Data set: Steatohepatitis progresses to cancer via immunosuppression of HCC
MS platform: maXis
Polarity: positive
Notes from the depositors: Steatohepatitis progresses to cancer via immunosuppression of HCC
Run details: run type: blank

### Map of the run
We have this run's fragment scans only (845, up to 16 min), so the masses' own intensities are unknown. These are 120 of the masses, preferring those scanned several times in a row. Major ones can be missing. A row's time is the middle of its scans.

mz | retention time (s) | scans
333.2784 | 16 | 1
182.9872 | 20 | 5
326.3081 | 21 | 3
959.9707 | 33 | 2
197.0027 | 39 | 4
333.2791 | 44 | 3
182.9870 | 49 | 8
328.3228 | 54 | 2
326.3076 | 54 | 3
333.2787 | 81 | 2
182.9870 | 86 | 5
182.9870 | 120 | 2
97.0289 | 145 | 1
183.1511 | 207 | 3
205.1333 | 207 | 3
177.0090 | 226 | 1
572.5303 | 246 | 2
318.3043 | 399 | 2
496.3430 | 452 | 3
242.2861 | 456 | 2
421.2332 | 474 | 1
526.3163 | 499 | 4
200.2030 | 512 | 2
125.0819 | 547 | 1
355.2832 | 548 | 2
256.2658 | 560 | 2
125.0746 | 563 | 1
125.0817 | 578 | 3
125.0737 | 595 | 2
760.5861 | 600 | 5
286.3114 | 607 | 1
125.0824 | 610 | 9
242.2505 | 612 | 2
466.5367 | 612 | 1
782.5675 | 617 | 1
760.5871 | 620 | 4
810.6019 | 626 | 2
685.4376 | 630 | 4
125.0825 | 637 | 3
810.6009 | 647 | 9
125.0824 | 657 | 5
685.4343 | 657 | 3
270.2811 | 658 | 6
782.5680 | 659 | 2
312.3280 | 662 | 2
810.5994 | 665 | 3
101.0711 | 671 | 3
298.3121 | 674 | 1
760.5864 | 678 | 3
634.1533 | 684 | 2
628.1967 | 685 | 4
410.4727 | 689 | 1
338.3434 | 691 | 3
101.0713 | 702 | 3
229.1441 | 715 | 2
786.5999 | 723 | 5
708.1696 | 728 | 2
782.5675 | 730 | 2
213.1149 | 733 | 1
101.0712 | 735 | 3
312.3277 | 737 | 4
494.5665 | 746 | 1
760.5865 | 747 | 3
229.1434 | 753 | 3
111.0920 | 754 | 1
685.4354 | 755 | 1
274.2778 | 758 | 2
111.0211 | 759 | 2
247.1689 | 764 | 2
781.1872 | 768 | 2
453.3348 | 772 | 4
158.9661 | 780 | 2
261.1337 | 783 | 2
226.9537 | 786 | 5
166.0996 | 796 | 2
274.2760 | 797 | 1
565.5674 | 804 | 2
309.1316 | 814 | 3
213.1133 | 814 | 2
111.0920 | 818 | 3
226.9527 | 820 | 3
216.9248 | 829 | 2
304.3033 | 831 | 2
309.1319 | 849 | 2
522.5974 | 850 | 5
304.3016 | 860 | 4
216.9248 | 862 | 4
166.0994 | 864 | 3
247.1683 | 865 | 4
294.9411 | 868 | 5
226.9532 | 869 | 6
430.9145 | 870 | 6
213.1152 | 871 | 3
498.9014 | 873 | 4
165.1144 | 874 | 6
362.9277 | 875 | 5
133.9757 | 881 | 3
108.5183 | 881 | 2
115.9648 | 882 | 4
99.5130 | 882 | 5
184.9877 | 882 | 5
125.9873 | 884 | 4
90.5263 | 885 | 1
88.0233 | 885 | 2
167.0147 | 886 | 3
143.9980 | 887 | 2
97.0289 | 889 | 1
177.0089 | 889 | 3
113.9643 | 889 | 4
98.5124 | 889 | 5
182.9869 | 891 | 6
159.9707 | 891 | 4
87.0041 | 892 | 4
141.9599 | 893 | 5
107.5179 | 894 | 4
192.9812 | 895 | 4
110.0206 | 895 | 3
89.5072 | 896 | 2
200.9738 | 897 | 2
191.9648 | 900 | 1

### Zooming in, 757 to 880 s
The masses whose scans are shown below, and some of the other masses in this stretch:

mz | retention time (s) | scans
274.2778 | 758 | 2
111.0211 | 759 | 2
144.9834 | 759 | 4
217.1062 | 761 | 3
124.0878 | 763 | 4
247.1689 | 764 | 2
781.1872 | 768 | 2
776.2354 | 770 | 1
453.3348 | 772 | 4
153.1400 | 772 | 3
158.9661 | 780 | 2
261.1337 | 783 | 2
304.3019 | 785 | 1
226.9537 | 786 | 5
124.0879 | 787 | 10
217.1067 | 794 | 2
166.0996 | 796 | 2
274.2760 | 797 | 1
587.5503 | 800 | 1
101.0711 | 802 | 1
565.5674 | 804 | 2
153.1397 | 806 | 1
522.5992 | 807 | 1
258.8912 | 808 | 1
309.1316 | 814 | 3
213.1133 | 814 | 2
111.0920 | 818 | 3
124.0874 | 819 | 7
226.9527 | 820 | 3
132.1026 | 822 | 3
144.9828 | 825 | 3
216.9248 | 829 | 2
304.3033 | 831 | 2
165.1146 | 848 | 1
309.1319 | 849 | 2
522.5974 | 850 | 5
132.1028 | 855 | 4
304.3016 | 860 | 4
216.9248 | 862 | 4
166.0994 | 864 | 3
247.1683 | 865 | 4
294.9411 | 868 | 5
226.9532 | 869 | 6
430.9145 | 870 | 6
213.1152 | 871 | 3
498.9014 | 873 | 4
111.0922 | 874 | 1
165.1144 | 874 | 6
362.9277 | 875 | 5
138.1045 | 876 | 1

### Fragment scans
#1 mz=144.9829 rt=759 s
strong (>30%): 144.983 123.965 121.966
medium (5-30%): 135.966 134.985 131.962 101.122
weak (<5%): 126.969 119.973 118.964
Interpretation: Reads as inorganic or metal-containing ion. Confidence 0.80.

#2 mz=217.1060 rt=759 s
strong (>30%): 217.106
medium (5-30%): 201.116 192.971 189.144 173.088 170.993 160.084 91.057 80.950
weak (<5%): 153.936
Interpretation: Reads as inorganic or metal-containing ion. A better scan would help confirm this. Confidence 0.76.

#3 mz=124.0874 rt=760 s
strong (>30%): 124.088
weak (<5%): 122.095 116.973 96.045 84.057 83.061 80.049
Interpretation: Ion formula probably C6H10N3+. Confidence 0.73.
Assigned peaks: 124.088 C6H10N3+ (precursor) | 84.057 C3H6N3+ (loss of C3H4) | 83.061 C4H7N2+ (loss of C2H3N) | 80.049 C5H6N+ (loss of CH4N2)

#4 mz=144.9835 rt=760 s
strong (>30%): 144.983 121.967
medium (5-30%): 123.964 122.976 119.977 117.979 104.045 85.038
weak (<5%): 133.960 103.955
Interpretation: Ion formula probably C5H2N2NaS+. A better scan would help confirm this.

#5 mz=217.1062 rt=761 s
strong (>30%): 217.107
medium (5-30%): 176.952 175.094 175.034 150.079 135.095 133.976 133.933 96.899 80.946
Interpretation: Reads as inorganic or metal-containing ion. A better scan would help confirm this. Confidence 0.76.

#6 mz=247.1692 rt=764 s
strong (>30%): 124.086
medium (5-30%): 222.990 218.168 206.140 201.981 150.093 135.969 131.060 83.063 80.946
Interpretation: Ion formula probably C12H19N6+. Confidence 0.88.
Assigned peaks: 206.140 C10H16N5+ (loss of C2H3N) | 131.060 C8H7N2+ (loss of C4H12N4) | 124.086 C6H10N3+ (loss of C6H9N3)

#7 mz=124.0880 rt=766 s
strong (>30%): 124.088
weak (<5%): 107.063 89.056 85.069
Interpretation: Composition C6H10N3+; not identified further. A better scan would help confirm this.

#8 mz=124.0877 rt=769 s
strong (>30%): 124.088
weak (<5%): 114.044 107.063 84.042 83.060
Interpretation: Ion formula probably C6H10N3+.

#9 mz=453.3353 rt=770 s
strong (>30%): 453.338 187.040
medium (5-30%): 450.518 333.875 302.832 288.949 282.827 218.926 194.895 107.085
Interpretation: Ion formula probably C30H45O3+. A better scan would help confirm this.

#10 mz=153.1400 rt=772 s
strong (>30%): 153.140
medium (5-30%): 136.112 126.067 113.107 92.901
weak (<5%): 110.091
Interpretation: Ion formula probably C9H17N2+. A better scan would help confirm this.

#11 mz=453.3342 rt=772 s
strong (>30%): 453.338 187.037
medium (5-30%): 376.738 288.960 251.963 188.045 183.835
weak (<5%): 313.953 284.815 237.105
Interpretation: Ion formula probably C30H45O3+. A better scan would help confirm this. Confidence 0.70.
Assigned peaks: 453.338 C30H45O3+ (precursor) | 187.037 C11H7O3+

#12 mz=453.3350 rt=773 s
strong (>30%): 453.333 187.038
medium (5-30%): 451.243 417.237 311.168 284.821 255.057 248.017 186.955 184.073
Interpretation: Ion formula probably C30H45O3+. A better scan would help confirm this.

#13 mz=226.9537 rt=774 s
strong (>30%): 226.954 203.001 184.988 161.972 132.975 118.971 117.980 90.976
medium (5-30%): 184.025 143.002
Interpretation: Reads as salt cluster ion. A better scan would help confirm this. Confidence 0.75.

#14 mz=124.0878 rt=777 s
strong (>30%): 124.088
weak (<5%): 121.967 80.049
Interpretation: C6H10N3+; most likely C6H9N3 as [M+H]+. No structure assigned. A better scan would help confirm this. Confidence 0.86.
Assigned peaks: 124.088 C6H10N3+ (precursor) | 80.049 C5H6N+ (loss of CH4N2)
Ranked candidates for C6H9N3 [M+H]+: 0.42 2,5-dimethylpyrimidin-4-amine, Cc1ncc(C)c(N)n1 | 0.06 3,3'-Iminobispropanenitrile, N#CCCNCCC#N | 0.03 2-(aminomethylidene)pyridin-1-amine, NC=C1C=CC=CN1N | 0.49 something else

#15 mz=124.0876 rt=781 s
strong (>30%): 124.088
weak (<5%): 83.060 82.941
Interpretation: Ion formula probably C6H10N3+. A better scan would help confirm this. Confidence 0.88.
Assigned peaks: 124.088 C6H10N3+ (precursor) | 83.060 C4H7N2+ (loss of C2H3N)

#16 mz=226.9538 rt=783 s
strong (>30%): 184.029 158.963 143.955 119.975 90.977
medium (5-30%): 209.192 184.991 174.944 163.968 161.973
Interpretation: Reads as salt cluster ion. A better scan would help confirm this. Confidence 0.71.

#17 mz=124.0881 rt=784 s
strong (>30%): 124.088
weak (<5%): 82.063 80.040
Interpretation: Ion formula probably C6H10N3+. A better scan would help confirm this.

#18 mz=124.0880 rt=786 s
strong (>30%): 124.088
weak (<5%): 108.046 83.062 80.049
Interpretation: Composition C6H10N3+; not identified further. A better scan would help confirm this.

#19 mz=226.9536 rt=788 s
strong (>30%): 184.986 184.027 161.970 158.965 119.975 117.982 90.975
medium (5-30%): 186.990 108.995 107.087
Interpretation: Reads as salt cluster ion. A better scan would help confirm this. Confidence 0.74.

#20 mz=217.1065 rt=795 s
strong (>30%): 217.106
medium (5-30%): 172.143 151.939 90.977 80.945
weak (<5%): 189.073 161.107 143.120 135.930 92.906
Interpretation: Reads as inorganic or metal-containing ion. A better scan would help confirm this. Confidence 0.74.

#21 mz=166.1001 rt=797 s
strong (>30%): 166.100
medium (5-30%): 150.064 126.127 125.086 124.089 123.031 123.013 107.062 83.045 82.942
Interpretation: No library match. No confident formula. Precursor loses C2H2O to 124.089.

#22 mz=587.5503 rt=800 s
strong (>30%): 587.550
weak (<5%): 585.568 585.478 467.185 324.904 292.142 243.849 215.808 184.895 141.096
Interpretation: Composition C36H72N2NaO2+; not identified further. This ion alone may not settle the call.

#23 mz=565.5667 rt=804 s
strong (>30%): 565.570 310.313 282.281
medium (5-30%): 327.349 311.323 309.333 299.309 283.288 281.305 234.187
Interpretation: Tentatively N-[2-(hexadecanoylamino)ethyl]octadecanamide, CCCCCCCCCCCCCCCCCC(=O)NCCNC(=O)CCCCCCCCCCCCCCC or a related isomer (C36H72N2O2, [M+H]+). A better scan would help confirm this. Confidence 0.69.
Assigned peaks: 565.570 C36H73N2O2+ (precursor) | 310.313 C20H40NO+ | 282.281 C18H36NO+ | 234.187 C15H24NO+

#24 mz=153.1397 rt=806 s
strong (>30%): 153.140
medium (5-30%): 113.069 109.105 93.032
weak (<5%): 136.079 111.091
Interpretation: Ion formula probably C9H17N2+. A better scan would help confirm this.

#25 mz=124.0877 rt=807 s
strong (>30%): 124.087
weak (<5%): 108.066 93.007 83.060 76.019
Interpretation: Composition C6H10N3+; not identified further. A better scan would help confirm this.

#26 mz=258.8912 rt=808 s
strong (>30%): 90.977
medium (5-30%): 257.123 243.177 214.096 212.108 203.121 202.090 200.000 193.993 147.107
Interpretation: Reads as inorganic or metal-containing ion. A better scan would help confirm this. Confidence 0.58.

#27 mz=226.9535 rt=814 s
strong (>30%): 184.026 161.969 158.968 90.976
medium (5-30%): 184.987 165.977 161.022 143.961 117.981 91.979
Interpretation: Reads as salt cluster ion. Confidence 0.80.

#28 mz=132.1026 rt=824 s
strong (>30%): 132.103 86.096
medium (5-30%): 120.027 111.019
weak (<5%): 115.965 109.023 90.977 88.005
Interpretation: Tentatively Leucine, CC(C)CC(N)C(=O)O or a related isomer (C6H13NO2, [M+H]+). Confidence 0.55. Likely class: Carboxylic acids and derivatives. A better scan would help confirm this.
Assigned peaks: 132.103 C6H14NO2+ (precursor) | 86.096 C5H12N+ (loss of CH2O2)

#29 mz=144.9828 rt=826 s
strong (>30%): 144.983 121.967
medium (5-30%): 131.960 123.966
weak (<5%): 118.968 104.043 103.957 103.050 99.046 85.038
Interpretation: Reads as inorganic or metal-containing ion. Confidence 0.80.

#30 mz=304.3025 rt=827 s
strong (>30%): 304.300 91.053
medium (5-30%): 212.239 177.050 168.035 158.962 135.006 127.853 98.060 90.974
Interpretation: Ion formula probably C21H38N+. A better scan would help confirm this.

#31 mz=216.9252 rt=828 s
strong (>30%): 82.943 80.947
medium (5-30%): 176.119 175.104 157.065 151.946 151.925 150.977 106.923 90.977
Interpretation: Reads as inorganic or metal-containing ion. Confidence 0.80.

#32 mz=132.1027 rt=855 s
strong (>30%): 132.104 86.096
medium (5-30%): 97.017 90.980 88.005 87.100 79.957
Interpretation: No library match. Tentative formulas, best first: C6H14NO2+, score 0.21. Small ions: 86.096 C5H12N+.

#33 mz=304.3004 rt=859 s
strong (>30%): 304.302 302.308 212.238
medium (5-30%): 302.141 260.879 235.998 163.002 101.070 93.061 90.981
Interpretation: Ion formula probably C21H38N+.

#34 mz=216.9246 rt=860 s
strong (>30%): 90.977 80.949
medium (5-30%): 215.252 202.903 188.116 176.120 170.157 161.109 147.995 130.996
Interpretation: Reads as salt cluster ion (C2H2O4ClNa4+). Confidence 0.97.

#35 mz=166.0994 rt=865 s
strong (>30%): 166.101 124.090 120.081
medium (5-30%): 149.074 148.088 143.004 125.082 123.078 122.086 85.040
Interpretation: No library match. No confident formula. Precursor loses NH3 to 149.074, H2O to 148.088. Small ions: 85.040 C3H5N2O+.

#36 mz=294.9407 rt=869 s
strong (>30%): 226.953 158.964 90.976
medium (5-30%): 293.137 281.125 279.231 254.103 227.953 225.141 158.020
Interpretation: Reads as salt cluster ion. Confidence 0.80.

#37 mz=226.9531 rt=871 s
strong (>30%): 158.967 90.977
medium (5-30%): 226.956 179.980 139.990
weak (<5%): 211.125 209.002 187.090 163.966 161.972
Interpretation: Reads as salt cluster ion. Confidence 0.80.

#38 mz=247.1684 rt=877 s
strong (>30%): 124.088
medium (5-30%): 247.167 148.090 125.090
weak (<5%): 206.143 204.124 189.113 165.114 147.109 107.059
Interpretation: Ion formula probably C12H19N6+. A better scan would help confirm this. Confidence 0.76.
Assigned peaks: 247.167 C12H19N6+ (precursor) | 124.088 C6H10N3+ (loss of C6H9N3)

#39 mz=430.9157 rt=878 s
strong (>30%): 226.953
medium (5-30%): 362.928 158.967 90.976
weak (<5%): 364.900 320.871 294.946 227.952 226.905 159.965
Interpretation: Reads as salt cluster ion. Confidence 0.80.

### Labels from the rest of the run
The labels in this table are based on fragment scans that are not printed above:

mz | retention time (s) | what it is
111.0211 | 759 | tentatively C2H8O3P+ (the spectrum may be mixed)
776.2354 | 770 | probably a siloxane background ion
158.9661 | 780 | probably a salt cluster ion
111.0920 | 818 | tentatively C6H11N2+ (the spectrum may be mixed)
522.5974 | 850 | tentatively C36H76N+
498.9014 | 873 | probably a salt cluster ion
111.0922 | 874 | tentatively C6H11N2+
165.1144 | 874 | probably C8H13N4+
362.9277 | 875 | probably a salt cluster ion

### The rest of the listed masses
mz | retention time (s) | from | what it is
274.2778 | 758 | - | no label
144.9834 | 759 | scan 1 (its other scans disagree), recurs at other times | probably an inorganic or metal-containing ion (perhaps background, or a peak's tail)
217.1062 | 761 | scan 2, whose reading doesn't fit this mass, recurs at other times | no label (perhaps background, or a peak's tail)
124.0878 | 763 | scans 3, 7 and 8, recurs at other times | tentatively C6H10N3+ (perhaps background, or a peak's tail)
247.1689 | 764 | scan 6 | tentatively C12H19N6+
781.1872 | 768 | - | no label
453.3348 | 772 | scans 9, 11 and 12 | tentatively C30H45O3+
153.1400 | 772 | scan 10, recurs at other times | tentatively C9H17N2+ (perhaps background, or a peak's tail)
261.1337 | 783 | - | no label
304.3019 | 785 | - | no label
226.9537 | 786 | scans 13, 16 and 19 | probably a salt cluster ion
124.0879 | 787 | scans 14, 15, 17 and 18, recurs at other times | probably C6H9N3 [M+H]+ (perhaps background, or a peak's tail)
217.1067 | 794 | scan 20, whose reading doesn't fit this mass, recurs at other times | no label (perhaps background, or a peak's tail)
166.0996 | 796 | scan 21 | no label
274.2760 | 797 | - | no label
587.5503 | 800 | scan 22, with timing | probably [M+Na]+ of the molecule that gives 565.5674 (tentatively N-[2-(hexadecanoylamino)ethyl]octadecanamide or an isomer), usually a lab contaminant
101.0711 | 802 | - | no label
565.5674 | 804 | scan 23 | tentatively N-[2-(hexadecanoylamino)ethyl]octadecanamide or an isomer, C36H72N2O2 [M+H]+, usually a lab contaminant
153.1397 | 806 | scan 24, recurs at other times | tentatively C9H17N2+ (perhaps background, or a peak's tail)
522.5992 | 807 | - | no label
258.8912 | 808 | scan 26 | probably an inorganic or metal-containing ion
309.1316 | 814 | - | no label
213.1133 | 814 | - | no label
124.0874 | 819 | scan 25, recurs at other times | probably C6H10N3+ (perhaps background, or a peak's tail)
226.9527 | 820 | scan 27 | probably a salt cluster ion
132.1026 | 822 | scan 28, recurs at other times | tentatively Leucine or an isomer, C6H13NO2 [M+H]+ (perhaps background, or a peak's tail)
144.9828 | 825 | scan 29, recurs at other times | probably an inorganic or metal-containing ion (perhaps background, or a peak's tail)
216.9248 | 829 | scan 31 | probably an inorganic or metal-containing ion
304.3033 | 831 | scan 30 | tentatively C21H38N+
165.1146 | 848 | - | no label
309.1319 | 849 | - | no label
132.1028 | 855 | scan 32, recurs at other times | no label (perhaps background, or a peak's tail)
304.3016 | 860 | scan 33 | tentatively C21H38N+
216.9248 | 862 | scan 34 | probably a salt cluster ion
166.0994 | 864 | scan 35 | no label
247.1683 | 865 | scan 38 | tentatively C12H19N6+
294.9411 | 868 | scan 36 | probably a salt cluster ion
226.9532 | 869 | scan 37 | probably a salt cluster ion
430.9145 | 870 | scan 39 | probably a salt cluster ion
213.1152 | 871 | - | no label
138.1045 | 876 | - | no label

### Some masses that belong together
- At 804 s, 2 masses probably come from one molecule, tentatively N-[2-(hexadecanoylamino)ethyl]octadecanamide or an isomer (C36H72N2O2), usually a lab contaminant: 565.5674 [M+H]+ and 587.5503 [M+Na]+.